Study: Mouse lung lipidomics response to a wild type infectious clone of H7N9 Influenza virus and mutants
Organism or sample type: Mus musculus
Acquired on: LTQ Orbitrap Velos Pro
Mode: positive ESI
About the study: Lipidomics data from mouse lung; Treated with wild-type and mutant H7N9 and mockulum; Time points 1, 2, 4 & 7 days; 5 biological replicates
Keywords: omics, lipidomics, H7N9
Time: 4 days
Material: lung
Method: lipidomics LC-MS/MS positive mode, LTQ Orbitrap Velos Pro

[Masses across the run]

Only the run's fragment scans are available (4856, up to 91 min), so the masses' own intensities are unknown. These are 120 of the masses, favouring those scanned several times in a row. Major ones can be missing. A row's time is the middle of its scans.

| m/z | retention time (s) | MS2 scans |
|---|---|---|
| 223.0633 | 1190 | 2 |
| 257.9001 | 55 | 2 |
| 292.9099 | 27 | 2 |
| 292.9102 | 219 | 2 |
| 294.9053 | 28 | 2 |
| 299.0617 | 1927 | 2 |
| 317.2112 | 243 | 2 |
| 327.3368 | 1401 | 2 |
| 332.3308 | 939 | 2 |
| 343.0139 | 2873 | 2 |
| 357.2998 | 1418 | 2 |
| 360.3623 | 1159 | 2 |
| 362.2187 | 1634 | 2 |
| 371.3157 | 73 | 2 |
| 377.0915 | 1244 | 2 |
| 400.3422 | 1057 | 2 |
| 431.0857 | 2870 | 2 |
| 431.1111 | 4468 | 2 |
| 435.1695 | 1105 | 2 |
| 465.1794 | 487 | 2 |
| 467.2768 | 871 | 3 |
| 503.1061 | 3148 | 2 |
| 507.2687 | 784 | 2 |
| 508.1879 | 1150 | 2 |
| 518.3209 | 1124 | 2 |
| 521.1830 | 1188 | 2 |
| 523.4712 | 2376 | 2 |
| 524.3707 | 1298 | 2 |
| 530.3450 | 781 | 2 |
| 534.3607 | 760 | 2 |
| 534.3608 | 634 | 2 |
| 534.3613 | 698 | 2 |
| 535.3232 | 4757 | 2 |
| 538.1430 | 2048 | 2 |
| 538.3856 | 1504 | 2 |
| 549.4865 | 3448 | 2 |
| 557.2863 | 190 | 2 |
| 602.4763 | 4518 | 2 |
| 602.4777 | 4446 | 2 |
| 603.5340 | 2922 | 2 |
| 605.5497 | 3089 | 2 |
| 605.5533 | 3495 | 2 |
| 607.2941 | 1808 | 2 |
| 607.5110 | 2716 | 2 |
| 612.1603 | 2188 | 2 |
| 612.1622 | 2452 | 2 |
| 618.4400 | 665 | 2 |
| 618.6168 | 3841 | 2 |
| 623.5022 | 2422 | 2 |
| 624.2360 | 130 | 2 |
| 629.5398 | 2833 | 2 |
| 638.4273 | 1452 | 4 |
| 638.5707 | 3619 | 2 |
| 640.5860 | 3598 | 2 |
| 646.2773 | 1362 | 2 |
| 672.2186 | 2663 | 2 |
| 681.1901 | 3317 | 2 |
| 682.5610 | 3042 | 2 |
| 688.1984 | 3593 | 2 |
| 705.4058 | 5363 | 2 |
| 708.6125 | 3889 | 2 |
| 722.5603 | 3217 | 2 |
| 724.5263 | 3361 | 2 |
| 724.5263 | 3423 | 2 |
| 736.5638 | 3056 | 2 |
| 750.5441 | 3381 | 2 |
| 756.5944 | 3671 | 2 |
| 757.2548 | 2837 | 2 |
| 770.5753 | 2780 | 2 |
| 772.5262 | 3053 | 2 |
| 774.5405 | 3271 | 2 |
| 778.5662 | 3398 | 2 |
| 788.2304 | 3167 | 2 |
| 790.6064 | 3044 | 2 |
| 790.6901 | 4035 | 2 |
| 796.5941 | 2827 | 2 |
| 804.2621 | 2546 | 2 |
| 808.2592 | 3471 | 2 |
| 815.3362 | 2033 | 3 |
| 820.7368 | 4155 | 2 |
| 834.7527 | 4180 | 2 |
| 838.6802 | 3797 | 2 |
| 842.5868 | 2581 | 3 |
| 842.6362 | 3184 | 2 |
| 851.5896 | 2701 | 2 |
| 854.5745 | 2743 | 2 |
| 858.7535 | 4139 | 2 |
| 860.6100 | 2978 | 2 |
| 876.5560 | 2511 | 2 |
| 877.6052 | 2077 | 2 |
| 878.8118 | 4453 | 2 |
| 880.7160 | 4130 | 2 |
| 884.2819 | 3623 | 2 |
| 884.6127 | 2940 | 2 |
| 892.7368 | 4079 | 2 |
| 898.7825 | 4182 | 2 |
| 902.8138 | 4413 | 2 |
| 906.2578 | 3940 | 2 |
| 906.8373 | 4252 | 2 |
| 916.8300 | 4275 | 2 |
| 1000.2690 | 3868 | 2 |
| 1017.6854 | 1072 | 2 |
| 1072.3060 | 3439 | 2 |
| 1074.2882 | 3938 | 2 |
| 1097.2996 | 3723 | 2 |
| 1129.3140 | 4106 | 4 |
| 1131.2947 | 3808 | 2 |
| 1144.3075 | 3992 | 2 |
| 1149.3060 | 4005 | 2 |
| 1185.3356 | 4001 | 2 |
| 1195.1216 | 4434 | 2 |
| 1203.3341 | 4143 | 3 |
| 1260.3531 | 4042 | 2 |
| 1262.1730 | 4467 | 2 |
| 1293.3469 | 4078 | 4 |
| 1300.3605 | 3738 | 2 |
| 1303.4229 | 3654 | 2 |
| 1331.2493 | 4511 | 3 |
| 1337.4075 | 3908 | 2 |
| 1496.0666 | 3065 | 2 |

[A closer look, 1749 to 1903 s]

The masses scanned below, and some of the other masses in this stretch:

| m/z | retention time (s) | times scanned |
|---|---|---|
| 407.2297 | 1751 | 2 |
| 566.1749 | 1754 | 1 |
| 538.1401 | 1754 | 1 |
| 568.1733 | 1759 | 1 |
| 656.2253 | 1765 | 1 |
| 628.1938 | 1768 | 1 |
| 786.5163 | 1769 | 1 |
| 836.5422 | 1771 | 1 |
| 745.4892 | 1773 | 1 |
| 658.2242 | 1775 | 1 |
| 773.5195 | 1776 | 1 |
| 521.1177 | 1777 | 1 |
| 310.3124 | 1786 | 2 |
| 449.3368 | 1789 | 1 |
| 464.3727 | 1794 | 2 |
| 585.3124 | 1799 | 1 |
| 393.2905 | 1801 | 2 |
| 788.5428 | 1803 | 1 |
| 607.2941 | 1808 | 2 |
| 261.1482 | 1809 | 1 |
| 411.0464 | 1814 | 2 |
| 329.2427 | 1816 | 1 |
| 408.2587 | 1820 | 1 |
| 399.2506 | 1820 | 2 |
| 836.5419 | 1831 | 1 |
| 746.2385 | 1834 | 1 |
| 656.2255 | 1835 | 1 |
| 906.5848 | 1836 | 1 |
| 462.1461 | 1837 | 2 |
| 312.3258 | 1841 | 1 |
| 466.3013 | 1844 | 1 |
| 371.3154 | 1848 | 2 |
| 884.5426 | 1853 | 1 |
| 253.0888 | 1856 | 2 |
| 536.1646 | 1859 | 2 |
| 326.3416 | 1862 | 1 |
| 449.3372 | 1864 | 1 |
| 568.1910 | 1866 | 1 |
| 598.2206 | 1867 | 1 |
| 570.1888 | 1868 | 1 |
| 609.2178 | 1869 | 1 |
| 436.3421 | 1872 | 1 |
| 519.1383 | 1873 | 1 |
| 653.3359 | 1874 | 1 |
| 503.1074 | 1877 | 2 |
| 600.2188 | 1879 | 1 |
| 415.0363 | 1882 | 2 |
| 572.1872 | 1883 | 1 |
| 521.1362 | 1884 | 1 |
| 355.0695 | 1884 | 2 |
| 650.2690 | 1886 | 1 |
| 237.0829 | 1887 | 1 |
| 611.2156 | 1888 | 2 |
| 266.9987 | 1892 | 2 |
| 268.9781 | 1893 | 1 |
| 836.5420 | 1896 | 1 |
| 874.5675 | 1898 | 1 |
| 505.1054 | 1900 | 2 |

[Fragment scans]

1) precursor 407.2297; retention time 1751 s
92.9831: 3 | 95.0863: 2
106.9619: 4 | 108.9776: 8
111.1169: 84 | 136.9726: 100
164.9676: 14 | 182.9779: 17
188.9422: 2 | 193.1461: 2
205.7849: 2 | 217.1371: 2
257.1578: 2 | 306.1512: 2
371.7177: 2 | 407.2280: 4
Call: Likely formula C20H38O4S2 ([M+H]+, ion C20H39O4S2+).
Fragment ions:
  m/z 106.9619 C2H3OS2+
  m/z 108.9776 C2H5OS2+
  m/z 111.1169 C8H15+
  m/z 136.9726 C3H5O2S2+
  m/z 164.9676 C4H5O3S2+
  m/z 182.9779 C4H7O4S2+
  m/z 407.2280 C20H39O4S2+ (precursor)
Candidates for C20H38O4S2 [M+H]+, with the chance of each:
  CCCCC(CC)COC(=O)CSSCC(=O)OCC(CC)CCCC (14%)
  CC(C)CCCCCOC(=O)CSSCC(=O)OCCCCCC(C)C (12%)
  octyl 2-[(2-octoxy-2-oxoethyl)disulfanyl]acetate, CCCCCCCCOC(=O)CSSCC(=O)OCCCCCCCC (6%)
  something else (68%)

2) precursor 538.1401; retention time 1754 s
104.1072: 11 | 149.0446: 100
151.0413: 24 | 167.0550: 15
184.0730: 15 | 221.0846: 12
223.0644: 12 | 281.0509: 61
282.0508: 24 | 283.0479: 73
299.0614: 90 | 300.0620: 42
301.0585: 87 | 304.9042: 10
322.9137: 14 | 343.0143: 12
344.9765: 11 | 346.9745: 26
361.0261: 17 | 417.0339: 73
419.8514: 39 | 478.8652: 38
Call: Low-mass fragments fit 149.0446 C5H9O5+, 104.1072 C5H14NO+.

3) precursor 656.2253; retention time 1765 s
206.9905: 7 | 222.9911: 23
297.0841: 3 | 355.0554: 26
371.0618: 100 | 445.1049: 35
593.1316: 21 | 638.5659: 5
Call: Ranked ion formulas (unconfirmed): C32H38N3O10S+, score 0.08.

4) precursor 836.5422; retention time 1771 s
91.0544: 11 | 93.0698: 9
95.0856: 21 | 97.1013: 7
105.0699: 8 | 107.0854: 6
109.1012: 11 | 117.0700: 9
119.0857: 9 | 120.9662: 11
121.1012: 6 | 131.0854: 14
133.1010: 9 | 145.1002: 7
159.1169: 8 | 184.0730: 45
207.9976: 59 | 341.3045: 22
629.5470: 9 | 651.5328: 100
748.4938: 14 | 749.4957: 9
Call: PS 40:6, C46H78NO10P, [M+H]+; phosphatidylserine by its class-specific fragments. Sum composition; the individual chains are not resolved.
Fragment ions:
  m/z 91.0544 C7H7+
  m/z 93.0698 C7H9+
  m/z 95.0856 C7H11+
  m/z 97.1013 C7H13+
  m/z 105.0699 C8H9+
  m/z 107.0854 C8H11+
  m/z 109.1012 C8H13+
  m/z 117.0700 C9H9+
  m/z 119.0857 C9H11+
  m/z 121.1012 C9H13+
  m/z 131.0854 C10H11+
  m/z 133.1010 C10H13+
  m/z 159.1169 C12H15+
  m/z 341.3045 C21H41O3+
  m/z 748.4938 C42H71NO8P+ loss of C4H8O2

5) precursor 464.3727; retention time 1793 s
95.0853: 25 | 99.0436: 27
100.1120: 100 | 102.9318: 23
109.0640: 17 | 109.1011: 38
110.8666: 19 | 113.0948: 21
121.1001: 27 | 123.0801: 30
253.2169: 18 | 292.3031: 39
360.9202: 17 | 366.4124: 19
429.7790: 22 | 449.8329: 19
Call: The ion is C28H50NO4+.
Fragment ions:
  m/z 95.0853 C7H11+
  m/z 99.0436 C5H7O2+
  m/z 100.1120 C6H14N+
  m/z 109.0640 C7H9O+
  m/z 109.1011 C8H13+
  m/z 123.0801 C8H11O+
  m/z 253.2169 C16H29O2+

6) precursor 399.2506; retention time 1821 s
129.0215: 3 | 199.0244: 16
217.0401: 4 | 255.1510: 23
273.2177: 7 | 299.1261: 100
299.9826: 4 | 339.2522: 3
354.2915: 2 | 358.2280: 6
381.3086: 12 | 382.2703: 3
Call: Likely Tri(butoxyethyl)phosphate, CCCCOCCOP(=O)(OCCOCCCC)OCCOCCCC (C18H39O7P, [M+H]+). Likely class: Organic phosphoric acids and derivatives. This scan alone may not settle the call.
Fragment ions:
  m/z 299.1261 C11H24O7P+
Candidates for C18H39O7P [M+H]+, with the chance of each:
  Tri(butoxyethyl)phosphate, CCCCOCCOP(=O)(OCCOCCCC)OCCOCCCC (85%)
  something else (15%)

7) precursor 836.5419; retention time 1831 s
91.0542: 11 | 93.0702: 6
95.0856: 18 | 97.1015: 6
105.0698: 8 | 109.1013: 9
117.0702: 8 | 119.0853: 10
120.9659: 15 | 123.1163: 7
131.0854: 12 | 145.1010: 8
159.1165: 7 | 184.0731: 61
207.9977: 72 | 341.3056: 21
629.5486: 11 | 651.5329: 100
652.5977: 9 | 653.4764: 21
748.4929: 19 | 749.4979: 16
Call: [M+H]+ of PS 40:6, C46H78NO10P (rule-based lipid annotation). Sum composition; the individual chains are not resolved.
Fragment ions:
  m/z 91.0542 C7H7+
  m/z 93.0702 C7H9+
  m/z 95.0856 C7H11+
  m/z 97.1015 C7H13+
  m/z 105.0698 C8H9+
  m/z 109.1013 C8H13+
  m/z 117.0702 C9H9+
  m/z 119.0853 C9H11+
  m/z 123.1163 C9H15+
  m/z 131.0854 C10H11+
  m/z 145.1010 C11H13+
  m/z 159.1165 C12H15+
  m/z 341.3056 C21H41O3+
  m/z 629.5486 C41H73O4+
  m/z 748.4929 C42H71NO8P+ loss of C4H8O2

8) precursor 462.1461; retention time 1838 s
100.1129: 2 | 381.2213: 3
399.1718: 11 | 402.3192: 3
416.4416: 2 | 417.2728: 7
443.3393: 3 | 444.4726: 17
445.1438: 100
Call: Likely siloxane background ion. This scan alone may not settle the call.

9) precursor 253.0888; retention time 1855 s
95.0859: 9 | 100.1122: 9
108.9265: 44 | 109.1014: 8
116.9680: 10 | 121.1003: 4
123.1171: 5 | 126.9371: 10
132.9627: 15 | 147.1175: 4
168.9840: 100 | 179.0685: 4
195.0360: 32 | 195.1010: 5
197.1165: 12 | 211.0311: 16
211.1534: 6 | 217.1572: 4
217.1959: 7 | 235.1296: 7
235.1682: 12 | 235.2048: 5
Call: Low-mass fragments fit 123.1171 C9H15+, 109.1014 C8H13+, 95.0859 C7H11+.

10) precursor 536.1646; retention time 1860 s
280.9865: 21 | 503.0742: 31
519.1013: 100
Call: Likely siloxane background ion. This scan alone may not settle the call.

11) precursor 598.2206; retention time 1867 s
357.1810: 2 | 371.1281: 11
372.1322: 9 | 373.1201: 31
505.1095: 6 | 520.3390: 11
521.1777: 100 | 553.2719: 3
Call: Ranked ion formulas (unconfirmed): C30H36N3O8S+, score 0.13.

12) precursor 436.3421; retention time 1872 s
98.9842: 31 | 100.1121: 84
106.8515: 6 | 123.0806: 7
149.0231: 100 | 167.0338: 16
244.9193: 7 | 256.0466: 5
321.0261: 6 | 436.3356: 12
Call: The ion is C26H46NO4+. This ion alone may not settle the call.
Fragment ions:
  m/z 123.0806 C8H11O+
  m/z 149.0231 C8H5O3+
  m/z 167.0338 C8H7O4+

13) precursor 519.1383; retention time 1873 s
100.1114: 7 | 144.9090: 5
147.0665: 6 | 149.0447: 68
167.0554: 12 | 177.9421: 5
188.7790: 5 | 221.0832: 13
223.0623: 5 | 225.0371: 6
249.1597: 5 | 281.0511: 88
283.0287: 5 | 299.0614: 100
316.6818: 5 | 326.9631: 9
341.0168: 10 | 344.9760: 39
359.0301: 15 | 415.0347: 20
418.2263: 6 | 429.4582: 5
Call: Low-mass fragments fit 147.0665 C7H7N4+, 100.1114 C6H14N+.

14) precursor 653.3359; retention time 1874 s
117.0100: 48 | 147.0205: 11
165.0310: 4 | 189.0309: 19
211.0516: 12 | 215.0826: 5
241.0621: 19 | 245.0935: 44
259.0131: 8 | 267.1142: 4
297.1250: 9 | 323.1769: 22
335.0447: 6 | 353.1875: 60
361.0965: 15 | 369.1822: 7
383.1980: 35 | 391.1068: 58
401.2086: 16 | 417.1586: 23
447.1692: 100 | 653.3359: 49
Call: Ion formula probably C34H55O8P2+.
Fragment ions:
  m/z 147.0205 C5H8O3P+
  m/z 189.0309 C7H10O4P+
  m/z 211.0516 C10H12O3P+
  m/z 215.0826 C10H16O3P+
  m/z 241.0621 C11H14O4P+
  m/z 245.0935 C11H18O4P+
  m/z 259.0131 C6H13O7P2+
  m/z 267.1142 C14H20O3P+
  m/z 297.1250 C15H22O4P+
  m/z 323.1769 C18H28O3P+
  m/z 335.0447 C12H17O7P2+
  m/z 353.1875 C19H30O4P+
  m/z 361.0965 C15H23O6P2+
  m/z 369.1822 C19H30O5P+
  m/z 383.1980 C20H32O5P+
  m/z 391.1068 C16H25O7P2+
  m/z 417.1586 C19H31O6P2+
  m/z 447.1692 C20H33O7P2+
  m/z 653.3359 C34H55O8P2+ (precursor)

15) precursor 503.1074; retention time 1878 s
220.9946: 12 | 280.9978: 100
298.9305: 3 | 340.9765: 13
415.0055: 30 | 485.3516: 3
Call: Likely siloxane background ion. This scan alone may not settle the call.

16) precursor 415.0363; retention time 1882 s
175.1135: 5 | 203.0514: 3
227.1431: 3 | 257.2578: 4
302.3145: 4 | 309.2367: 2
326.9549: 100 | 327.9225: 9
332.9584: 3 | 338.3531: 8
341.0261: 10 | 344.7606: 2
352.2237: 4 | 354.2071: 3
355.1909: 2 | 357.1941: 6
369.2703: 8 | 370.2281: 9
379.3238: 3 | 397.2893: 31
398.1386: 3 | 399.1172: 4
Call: Likely inorganic or metal-containing ion. This scan alone may not settle the call.

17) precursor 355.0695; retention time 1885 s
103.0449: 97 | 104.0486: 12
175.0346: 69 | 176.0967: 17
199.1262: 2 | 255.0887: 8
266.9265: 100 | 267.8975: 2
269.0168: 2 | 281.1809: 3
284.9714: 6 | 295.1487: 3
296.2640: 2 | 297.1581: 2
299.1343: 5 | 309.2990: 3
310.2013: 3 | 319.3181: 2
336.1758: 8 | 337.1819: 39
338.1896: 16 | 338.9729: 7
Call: Likely siloxane background ion. This scan alone may not settle the call.

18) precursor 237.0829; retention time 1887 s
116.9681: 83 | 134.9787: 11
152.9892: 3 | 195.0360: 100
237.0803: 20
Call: Likely inorganic or metal-containing ion.

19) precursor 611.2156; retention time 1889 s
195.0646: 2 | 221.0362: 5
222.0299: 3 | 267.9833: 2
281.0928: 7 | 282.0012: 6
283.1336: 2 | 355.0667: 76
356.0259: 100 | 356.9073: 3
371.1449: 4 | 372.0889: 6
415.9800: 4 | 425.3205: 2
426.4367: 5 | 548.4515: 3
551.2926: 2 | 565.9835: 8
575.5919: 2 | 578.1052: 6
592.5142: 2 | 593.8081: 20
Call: Likely siloxane background ion. This scan alone may not settle the call.

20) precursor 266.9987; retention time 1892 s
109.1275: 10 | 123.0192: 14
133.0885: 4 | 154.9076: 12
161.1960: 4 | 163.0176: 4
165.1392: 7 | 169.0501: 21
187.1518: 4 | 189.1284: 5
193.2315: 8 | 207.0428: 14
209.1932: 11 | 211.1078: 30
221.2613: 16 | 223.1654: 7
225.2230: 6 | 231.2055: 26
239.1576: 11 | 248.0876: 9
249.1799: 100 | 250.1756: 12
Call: No annotation.

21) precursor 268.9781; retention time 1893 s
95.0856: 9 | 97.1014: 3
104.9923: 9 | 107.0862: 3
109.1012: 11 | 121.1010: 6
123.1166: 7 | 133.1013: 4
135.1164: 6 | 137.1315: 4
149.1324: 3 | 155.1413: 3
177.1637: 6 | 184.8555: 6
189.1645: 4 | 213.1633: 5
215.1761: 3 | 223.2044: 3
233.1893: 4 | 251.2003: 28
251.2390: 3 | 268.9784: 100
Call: Not annotated.

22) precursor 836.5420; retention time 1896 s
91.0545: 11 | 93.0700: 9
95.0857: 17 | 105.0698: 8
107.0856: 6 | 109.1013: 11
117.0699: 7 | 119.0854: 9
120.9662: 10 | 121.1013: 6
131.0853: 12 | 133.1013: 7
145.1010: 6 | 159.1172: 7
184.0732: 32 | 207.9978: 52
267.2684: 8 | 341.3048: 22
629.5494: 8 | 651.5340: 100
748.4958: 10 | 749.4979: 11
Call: Fragments are those of a phosphatidylserine. Mass fits PS 40:6, C46H78NO10P, as [M+H]+. Sum composition; the individual chains are not resolved.
Fragment ions:
  m/z 91.0545 C7H7+
  m/z 93.0700 C7H9+
  m/z 95.0857 C7H11+
  m/z 105.0698 C8H9+
  m/z 107.0856 C8H11+
  m/z 109.1013 C8H13+
  m/z 117.0699 C9H9+
  m/z 119.0854 C9H11+
  m/z 121.1013 C9H13+
  m/z 131.0853 C10H11+
  m/z 133.1013 C10H13+
  m/z 145.1010 C11H13+
  m/z 159.1172 C12H15+
  m/z 267.2684 C18H35O+
  m/z 341.3048 C21H41O3+
  m/z 629.5494 C41H73O4+

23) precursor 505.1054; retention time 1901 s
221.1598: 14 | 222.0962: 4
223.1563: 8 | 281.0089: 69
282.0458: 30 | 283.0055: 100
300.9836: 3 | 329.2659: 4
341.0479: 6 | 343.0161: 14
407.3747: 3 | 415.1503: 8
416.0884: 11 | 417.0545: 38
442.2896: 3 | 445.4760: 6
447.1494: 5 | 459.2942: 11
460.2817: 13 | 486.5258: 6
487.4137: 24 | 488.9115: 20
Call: Likely siloxane background ion. This scan alone may not settle the call.

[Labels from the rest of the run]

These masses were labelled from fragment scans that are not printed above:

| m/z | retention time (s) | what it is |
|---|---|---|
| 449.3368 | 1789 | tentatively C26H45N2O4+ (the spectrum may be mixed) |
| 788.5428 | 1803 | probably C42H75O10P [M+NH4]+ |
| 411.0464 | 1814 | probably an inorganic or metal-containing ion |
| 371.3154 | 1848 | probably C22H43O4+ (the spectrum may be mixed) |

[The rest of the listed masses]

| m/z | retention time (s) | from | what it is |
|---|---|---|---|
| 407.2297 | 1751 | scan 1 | probably C20H38O4S2 [M+H]+ |
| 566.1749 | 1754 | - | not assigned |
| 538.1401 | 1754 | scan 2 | not assigned |
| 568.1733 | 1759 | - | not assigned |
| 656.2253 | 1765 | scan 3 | not assigned |
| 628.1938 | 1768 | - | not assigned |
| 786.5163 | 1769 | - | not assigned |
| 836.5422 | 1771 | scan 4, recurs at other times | PS 40:6, C46H78NO10P [M+H]+ (perhaps background, or a peak's tail) |
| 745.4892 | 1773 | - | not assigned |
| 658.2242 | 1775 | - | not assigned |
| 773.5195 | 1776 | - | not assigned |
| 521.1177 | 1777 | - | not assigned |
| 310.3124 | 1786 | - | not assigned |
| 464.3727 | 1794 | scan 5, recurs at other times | C28H50NO4+ (perhaps background, or a peak's tail) |
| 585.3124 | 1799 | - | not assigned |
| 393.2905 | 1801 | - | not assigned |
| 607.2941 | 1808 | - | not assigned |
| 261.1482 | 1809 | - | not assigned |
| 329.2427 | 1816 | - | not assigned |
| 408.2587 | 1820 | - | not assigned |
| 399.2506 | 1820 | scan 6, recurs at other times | likely Tri(butoxyethyl)phosphate, C18H39O7P [M+H]+, usually a lab contaminant (perhaps background, or a peak's tail) |
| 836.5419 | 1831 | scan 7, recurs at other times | PS 40:6, C46H78NO10P [M+H]+ (perhaps background, or a peak's tail) |
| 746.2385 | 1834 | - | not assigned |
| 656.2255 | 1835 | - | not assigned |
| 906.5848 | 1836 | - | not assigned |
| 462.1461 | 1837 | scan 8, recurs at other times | probably a siloxane background ion (perhaps background, or a peak's tail) |
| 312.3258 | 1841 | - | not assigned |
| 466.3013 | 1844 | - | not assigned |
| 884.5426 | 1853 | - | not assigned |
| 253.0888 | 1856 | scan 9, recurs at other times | not assigned (perhaps background, or a peak's tail) |
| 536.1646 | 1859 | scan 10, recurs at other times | probably a siloxane background ion (perhaps background, or a peak's tail) |
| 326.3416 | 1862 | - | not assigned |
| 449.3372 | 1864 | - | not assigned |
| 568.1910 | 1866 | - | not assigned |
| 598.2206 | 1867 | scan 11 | not assigned |
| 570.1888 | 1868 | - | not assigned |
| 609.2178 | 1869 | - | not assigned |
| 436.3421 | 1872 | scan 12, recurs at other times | probably C26H46NO4+ (perhaps background, or a peak's tail) |
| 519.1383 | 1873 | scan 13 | not assigned |
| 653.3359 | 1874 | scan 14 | tentatively C34H55O8P2+ |
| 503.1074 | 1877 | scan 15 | probably a siloxane background ion |
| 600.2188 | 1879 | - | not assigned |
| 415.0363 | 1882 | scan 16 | probably an inorganic or metal-containing ion |
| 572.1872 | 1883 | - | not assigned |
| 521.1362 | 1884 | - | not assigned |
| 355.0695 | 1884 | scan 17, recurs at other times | probably a siloxane background ion (perhaps background, or a peak's tail) |
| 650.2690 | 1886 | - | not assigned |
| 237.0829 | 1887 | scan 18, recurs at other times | probably an inorganic or metal-containing ion (perhaps background, or a peak's tail) |
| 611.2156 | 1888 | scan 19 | probably a siloxane background ion |
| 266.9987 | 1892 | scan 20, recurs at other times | not assigned (perhaps background, or a peak's tail) |
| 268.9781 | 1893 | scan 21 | not assigned |
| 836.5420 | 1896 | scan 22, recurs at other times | PS 40:6, C46H78NO10P [M+H]+ (perhaps background, or a peak's tail) |
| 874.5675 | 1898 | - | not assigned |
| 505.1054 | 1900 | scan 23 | probably a siloxane background ion |